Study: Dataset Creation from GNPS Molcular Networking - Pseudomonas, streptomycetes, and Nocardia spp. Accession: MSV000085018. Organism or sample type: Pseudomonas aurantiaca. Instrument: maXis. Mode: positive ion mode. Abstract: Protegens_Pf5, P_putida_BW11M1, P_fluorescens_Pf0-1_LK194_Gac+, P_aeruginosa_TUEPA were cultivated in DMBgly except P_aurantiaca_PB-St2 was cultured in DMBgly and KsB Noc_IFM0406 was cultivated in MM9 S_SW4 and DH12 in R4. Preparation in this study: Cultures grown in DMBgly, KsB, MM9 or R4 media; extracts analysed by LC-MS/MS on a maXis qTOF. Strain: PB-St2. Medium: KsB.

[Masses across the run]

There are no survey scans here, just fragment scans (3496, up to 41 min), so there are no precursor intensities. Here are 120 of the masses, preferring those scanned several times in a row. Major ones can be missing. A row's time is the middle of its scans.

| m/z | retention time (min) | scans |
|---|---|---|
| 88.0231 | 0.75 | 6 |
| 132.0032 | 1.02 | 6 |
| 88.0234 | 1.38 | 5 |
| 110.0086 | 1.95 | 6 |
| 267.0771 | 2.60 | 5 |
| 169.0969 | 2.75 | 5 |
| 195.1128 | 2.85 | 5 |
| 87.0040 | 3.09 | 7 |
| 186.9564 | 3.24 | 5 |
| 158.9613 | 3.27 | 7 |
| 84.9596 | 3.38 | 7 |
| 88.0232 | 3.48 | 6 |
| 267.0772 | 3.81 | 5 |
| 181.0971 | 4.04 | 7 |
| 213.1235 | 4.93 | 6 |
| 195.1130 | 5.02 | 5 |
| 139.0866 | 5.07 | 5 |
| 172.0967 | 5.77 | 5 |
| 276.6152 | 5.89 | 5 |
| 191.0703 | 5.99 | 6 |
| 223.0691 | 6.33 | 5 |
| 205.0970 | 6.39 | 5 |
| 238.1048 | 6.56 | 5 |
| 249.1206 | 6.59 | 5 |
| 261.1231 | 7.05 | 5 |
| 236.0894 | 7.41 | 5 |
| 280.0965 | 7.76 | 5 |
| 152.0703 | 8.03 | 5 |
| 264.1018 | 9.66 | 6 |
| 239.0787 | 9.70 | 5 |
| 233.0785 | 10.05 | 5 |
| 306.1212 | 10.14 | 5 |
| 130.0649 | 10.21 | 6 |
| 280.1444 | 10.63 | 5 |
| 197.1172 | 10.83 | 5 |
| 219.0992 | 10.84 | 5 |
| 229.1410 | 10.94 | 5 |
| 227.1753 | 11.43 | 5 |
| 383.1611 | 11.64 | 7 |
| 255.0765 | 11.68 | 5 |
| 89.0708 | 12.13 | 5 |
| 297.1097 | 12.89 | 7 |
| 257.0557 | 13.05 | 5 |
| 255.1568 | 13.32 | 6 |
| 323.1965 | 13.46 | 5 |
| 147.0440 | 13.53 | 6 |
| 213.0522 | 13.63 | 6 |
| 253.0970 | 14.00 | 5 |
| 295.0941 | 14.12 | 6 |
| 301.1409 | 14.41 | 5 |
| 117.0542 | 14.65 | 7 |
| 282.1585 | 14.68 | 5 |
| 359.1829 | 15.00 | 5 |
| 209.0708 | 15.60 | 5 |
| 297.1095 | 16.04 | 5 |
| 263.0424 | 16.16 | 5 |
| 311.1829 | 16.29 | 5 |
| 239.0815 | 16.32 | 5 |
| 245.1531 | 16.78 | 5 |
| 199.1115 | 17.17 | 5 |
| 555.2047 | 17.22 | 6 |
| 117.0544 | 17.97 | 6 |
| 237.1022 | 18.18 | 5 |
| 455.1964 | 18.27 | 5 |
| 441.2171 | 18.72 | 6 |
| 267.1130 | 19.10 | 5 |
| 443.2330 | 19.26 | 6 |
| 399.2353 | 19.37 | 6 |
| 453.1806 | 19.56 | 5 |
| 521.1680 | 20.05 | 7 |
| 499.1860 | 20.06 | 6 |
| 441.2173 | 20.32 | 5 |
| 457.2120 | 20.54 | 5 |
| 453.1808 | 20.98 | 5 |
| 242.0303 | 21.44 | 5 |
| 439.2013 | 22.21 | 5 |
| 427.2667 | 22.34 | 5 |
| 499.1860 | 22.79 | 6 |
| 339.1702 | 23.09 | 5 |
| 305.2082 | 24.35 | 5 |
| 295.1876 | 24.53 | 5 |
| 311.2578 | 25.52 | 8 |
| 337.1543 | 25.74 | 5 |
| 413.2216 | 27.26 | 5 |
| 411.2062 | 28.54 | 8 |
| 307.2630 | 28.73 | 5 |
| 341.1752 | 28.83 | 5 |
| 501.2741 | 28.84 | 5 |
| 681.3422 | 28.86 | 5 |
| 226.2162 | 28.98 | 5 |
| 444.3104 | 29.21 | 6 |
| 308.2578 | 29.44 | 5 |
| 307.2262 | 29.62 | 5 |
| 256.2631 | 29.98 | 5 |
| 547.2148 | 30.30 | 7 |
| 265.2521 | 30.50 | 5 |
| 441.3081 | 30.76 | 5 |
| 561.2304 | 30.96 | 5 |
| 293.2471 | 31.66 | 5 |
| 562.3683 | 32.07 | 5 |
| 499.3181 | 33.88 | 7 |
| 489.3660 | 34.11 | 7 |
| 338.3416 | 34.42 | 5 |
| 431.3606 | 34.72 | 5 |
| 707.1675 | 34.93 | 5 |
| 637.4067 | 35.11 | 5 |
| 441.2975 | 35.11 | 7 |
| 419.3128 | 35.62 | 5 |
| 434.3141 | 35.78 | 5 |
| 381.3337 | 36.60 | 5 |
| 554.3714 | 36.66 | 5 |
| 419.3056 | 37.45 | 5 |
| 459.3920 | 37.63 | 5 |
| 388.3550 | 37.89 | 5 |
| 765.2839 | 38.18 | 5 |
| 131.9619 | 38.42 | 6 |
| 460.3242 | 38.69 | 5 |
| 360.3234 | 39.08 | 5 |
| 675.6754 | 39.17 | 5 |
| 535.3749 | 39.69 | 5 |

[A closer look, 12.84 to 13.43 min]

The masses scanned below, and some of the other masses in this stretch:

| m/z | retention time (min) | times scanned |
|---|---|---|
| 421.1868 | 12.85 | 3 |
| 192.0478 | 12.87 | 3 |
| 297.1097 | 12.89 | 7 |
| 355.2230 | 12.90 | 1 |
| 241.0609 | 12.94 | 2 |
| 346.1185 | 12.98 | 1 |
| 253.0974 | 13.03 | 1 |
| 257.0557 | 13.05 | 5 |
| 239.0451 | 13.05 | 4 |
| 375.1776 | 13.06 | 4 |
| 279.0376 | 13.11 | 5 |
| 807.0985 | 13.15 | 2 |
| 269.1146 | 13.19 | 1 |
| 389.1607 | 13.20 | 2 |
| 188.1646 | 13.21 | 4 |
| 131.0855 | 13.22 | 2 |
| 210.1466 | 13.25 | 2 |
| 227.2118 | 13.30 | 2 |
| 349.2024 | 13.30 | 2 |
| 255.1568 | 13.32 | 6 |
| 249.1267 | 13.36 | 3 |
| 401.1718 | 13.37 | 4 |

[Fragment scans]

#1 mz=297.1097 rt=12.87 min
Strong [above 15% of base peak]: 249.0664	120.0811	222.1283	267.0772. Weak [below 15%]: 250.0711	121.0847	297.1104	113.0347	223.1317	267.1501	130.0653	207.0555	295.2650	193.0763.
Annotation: Low-mass fragments fit 130.0653 C9H8N+, 120.0811 C8H10N+, 113.0347 C4H5N2O2+. No confident formula. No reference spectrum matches.

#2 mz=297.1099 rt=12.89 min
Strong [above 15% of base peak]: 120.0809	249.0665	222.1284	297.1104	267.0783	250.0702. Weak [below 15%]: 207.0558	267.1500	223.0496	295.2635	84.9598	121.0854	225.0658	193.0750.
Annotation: Low-mass fragments fit 120.0809 C8H10N+. No confident formula. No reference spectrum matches.

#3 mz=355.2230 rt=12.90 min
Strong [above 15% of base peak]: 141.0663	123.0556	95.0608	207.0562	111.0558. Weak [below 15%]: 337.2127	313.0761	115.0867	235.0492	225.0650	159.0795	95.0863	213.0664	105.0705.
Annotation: Precursor loses H2O to 337.2127. Formula candidates: C18H31N2O5+ 0.52. Top candidate: [M+H]+ of C18H30N2O5. If C18H31N2O5+: assigned product ions: 337.2127 C18H29N2O4+, 141.0663 C6H9N2O2+, 123.0556 C6H7N2O+, 115.0867 C5H11N2O+, 111.0558 C5H7N2O+, 105.0705 C8H9+, 95.0863 C7H11+, 95.0608 C5H7N2+. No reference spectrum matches.

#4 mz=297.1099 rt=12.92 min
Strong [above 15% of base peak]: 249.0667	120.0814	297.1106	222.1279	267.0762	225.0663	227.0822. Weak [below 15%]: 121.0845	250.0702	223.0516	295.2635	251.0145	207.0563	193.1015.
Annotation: Low-mass fragments fit 120.0814 C8H10N+. No confident formula. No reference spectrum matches.

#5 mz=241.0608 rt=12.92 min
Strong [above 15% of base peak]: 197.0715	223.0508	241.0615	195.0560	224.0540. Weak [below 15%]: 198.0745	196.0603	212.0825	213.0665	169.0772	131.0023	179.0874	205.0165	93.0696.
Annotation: Likely formula C13H8N2O3 ([M+H]+, ion C13H9N2O3+).
Structure candidates for C13H8N2O3 [M+H]+, most likely first:
2-oxo-1H-phenazine-1-carboxylic acid, O=C(O)C1C(=O)C=Cc2nc3ccccc3nc21: 19%
6-Hydroxy-1-phenazinecarboxylic acid, O=C(O)c1cccc2nc3c(=O)cccc-3[nH]c12: 6%
none of these: 75%
Peak assignments:
m/z 169.0772 C11H9N2+
m/z 195.0560 C12H7N2O+
m/z 197.0715 C12H9N2O+
m/z 213.0665 C12H9N2O2+
m/z 223.0508 C13H7N2O2+
m/z 241.0615 C13H9N2O3+ precursor

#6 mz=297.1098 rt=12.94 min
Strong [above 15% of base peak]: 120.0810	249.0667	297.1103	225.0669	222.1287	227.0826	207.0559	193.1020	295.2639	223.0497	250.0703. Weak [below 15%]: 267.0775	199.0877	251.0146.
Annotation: Low-mass fragments fit 120.0810 C8H10N+. No confident formula. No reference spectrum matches.

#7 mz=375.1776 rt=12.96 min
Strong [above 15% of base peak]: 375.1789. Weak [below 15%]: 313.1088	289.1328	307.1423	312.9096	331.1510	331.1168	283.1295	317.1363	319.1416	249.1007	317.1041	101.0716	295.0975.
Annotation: Low-mass fragments fit 101.0716 C4H9N2O+. No confident formula. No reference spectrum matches.

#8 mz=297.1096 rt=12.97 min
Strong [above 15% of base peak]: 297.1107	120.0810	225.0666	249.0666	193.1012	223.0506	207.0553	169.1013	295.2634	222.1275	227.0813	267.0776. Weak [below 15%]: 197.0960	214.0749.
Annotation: Low-mass fragments fit 169.1013 C13H13+, 120.0810 C8H10N+. No confident formula. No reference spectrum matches.

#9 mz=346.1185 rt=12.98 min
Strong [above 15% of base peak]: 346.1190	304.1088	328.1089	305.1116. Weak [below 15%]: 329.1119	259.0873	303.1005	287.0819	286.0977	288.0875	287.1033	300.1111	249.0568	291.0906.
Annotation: Likely formula C20H15N3O3 ([M+H]+, ion C20H16N3O3+).
Peak assignments:
m/z 259.0873 C17H11N2O+
m/z 286.0977 C18H12N3O+
m/z 287.0819 C18H11N2O2+
m/z 304.1088 C18H14N3O2+
m/z 328.1089 C20H14N3O2+
m/z 346.1190 C20H16N3O3+ precursor

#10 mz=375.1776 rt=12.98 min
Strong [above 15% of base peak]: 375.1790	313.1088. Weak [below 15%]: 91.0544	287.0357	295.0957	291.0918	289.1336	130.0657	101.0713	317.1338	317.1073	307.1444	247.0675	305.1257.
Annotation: Low-mass fragments fit 130.0657 C9H8N+, 101.0713 C4H9N2O+, 91.0544 C7H7+. No confident formula. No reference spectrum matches.

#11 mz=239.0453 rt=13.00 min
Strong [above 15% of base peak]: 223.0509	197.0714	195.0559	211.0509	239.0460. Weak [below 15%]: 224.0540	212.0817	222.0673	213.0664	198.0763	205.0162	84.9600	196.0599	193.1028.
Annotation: Best ion formula, uncertain: C13H7N2O3+.

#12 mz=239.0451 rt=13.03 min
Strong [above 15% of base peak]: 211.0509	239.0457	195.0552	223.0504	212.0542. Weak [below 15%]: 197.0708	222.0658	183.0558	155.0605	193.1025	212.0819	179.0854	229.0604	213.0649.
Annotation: Best ion formula, uncertain: C13H7N2O3+.
Peak assignments:
m/z 155.0605 C10H7N2+
m/z 183.0558 C11H7N2O+
m/z 195.0552 C12H7N2O+
m/z 211.0509 C12H7N2O2+
m/z 239.0457 C13H7N2O3+ precursor

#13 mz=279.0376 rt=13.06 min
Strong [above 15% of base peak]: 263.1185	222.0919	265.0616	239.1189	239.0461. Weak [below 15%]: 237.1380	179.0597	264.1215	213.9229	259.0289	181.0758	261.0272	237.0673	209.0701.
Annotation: Ion formula C13H8N2NaO4+; adduct and structure open. This ion alone may not settle the call. Much of the strong signal is not assigned to this ion.

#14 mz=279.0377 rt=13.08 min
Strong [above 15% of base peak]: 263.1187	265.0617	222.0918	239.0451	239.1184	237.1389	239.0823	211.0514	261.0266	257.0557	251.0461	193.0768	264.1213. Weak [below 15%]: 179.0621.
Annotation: Ion formula C13H8N2NaO4+; adduct and structure open. This ion alone may not settle the call. Much of the strong signal is not assigned to this ion.

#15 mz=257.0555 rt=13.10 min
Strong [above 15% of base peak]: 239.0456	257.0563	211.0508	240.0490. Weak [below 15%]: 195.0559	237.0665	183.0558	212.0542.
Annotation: Ion formula C13H9N2O4+; adduct and structure open. Likely class: Diazanaphthalenes.
Peak assignments:
m/z 195.0559 C12H7N2O+
m/z 211.0508 C12H7N2O2+
m/z 239.0456 C13H7N2O3+
m/z 257.0563 C13H9N2O4+ precursor

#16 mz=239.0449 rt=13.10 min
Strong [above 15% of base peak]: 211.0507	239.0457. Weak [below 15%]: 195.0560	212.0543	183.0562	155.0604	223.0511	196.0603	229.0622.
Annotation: Ion formula C13H7N2O3+; adduct and structure open.
Structure candidates for C13H8N2O4 [M+H-H2O]+, most likely first:
Phenacein, O=C(O)c1cc(O)cc2nc3c(O)cccc3nc12: 7%
2,9-dihydroxyphenazine-1-carboxylic acid, O=C(O)c1c(O)ccc2nc3cccc(O)c3nc12: 5%
none of these: 88%
Peak assignments:
m/z 155.0604 C10H7N2+
m/z 183.0562 C11H7N2O+
m/z 195.0560 C12H7N2O+
m/z 211.0507 C12H7N2O2+
m/z 239.0457 C13H7N2O3+ precursor

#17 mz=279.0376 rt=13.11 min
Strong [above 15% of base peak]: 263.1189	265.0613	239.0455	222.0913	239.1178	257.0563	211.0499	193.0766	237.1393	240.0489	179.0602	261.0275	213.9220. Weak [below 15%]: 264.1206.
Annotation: Ion formula C13H8N2NaO4+; adduct and structure open. This ion alone may not settle the call. Much of the strong signal is not assigned to this ion.

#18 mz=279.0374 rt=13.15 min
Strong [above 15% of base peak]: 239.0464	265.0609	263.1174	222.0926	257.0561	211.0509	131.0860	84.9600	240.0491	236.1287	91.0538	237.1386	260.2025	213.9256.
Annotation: Ion formula C13H8N2NaO4+; adduct and structure open. This ion alone may not settle the call. Much of the strong signal is not assigned to this ion.

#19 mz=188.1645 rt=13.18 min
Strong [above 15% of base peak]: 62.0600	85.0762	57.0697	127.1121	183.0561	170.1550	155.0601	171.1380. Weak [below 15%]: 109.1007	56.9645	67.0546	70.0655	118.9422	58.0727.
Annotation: Likely formula C10H21NO2 ([M+H]+, ion C10H22NO2+). Likely class: Organonitrogen compounds.
Structure candidates for C10H21NO2 [M+H]+, most likely first:
NAE 8:0, CCCCCCCC(=O)NCCO: 45%
none of these: 55%
Peak assignments:
m/z 57.0697 C4H9+
m/z 62.0600 C2H8NO+
m/z 67.0546 C5H7+
m/z 70.0655 C4H8N+
m/z 109.1007 C8H13+
m/z 127.1121 C8H15O+
m/z 170.1550 C10H20NO+
m/z 171.1380 C10H19O2+

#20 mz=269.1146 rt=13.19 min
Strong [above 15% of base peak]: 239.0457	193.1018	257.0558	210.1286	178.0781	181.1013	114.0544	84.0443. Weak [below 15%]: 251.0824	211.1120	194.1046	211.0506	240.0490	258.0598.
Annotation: Low-mass fragments fit 84.0443 C4H6NO+. No confident formula. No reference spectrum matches.

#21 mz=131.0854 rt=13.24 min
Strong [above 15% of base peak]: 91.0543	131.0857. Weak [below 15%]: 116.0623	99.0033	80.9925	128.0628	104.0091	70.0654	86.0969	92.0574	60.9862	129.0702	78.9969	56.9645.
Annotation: Best ion formula, uncertain: C10H11+. The call may need more than this one scan.
Peak assignments:
m/z 91.0543 C7H7+
m/z 116.0623 C9H8+•
m/z 131.0857 C10H11+ precursor

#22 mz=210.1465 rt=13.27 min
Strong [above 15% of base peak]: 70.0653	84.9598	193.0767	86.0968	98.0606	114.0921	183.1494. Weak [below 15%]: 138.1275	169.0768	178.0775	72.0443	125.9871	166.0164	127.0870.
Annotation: Elutes with scan 19, and together they fit one molecule, C10H21NO2, as [M+H]+ there and [M+Na]+ here. That would make the ion C10H21NNaO2+.
Peak assignments:
m/z 70.0653 C4H8N+
m/z 72.0443 C3H6NO+
m/z 86.0968 C5H12N+
m/z 98.0606 C5H8NO+
m/z 114.0921 C6H12NO+
m/z 138.1275 C9H16N+

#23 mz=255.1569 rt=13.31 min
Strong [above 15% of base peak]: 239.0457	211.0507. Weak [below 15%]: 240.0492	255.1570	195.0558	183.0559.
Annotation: Best ion formula, uncertain: C12H24NaO4+. This scan alone may not settle the call. Much of the strong signal is not assigned to this ion.

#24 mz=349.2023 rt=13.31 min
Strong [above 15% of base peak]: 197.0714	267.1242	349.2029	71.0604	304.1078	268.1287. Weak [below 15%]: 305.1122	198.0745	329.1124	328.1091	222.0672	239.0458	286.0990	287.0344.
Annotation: Best ion formula, uncertain: C21H25N4O+.
Peak assignments:
m/z 71.0604 C3H7N2+
m/z 197.0714 C12H9N2O+
m/z 222.0672 C13H8N3O+
m/z 267.1242 C15H15N4O+
m/z 349.2029 C21H25N4O+ precursor

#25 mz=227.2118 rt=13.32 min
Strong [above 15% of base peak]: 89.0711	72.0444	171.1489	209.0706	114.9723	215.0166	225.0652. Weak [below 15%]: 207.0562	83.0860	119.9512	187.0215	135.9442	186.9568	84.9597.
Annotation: Likely formula C13H26N2O ([M+H]+, ion C13H27N2O+).
Peak assignments:
m/z 72.0444 C3H6NO+
m/z 83.0860 C6H11+
m/z 89.0711 C3H9N2O+
m/z 171.1489 C9H19N2O+

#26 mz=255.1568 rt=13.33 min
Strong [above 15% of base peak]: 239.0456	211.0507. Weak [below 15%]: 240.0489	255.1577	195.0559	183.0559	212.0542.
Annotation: Best ion formula, uncertain: C12H24NaO4+. This scan alone may not settle the call. Much of the strong signal is not assigned to this ion.

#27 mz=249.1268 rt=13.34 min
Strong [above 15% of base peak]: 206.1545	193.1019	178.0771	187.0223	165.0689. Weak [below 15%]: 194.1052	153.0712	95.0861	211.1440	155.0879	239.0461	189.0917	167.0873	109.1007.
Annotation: Best ion formula, uncertain: C10H21N2O3S+. The call may need more than this one scan. Much of the strong signal is not assigned to this ion.

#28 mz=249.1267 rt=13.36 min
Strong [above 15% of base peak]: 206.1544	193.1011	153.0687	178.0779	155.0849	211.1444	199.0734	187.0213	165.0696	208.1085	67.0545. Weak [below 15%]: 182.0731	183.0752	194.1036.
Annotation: Low-mass fragments fit 67.0545 C5H7+. No confident formula. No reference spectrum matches.

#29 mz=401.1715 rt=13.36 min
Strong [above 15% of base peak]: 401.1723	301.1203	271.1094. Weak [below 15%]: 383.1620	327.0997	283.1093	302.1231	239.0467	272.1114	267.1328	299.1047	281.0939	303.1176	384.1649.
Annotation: Precursor loses H2O to 383.1620. Formula candidates: C16H30N2NaO6S+ 0.11. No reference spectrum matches.

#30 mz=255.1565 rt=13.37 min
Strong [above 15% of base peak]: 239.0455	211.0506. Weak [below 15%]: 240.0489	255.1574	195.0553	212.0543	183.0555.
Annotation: Best ion formula, uncertain: C12H24NaO4+. This scan alone may not settle the call. Much of the strong signal is not assigned to this ion.

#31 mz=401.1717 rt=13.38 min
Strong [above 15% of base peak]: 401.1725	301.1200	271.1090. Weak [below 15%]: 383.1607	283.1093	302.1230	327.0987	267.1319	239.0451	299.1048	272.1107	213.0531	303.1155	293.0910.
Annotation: Formula candidates: C16H30N2NaO6S+ 0.12. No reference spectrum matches.

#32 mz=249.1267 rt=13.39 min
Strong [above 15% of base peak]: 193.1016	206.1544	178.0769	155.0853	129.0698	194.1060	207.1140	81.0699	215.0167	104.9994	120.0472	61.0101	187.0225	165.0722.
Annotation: Low-mass fragments fit 155.0853 C12H11+, 129.0698 C10H9+, 81.0699 C6H9+. No confident formula. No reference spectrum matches.

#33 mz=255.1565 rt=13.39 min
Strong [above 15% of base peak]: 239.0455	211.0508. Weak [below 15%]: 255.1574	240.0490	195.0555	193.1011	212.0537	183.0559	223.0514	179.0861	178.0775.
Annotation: Best ion formula, uncertain: C12H24NaO4+. This scan alone may not settle the call. Much of the strong signal is not assigned to this ion.

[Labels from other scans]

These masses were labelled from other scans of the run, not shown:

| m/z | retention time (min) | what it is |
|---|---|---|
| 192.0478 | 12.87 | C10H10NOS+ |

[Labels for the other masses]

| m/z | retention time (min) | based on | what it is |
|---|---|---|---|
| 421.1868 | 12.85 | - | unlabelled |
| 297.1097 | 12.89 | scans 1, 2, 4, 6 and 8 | unlabelled |
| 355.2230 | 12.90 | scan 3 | unlabelled |
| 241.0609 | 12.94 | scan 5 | probably C13H8N2O3 [M+H]+ |
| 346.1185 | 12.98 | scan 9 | probably C20H15N3O3 [M+H]+ |
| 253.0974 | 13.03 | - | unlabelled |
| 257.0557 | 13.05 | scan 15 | C13H9N2O4+ |
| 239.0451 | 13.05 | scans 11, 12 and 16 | tentatively C13H7N2O3+ |
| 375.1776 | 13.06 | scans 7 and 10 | unlabelled |
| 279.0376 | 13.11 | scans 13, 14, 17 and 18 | probably C13H8N2NaO4+ (the spectrum may be mixed) |
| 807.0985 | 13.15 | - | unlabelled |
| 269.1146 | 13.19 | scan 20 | unlabelled |
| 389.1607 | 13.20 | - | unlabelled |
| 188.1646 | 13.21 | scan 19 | probably C10H21NO2 [M+H]+ |
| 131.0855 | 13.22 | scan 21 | tentatively C10H11+ |
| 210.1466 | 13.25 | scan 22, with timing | probably [M+Na]+ of the molecule that gives 188.1646 (C10H21NO2) |
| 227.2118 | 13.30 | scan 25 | probably C13H26N2O [M+H]+ |
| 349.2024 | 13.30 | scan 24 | tentatively C21H25N4O+ |
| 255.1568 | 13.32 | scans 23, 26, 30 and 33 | tentatively C12H24NaO4+ (the spectrum may be mixed) |
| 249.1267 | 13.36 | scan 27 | tentatively C10H21N2O3S+ (the spectrum may be mixed) |
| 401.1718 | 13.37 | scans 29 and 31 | unlabelled |

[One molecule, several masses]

- At 13.21 min, 2 masses probably come from one molecule, C10H21NO2: 188.1646 [M+H]+ and 210.1466 [M+Na]+.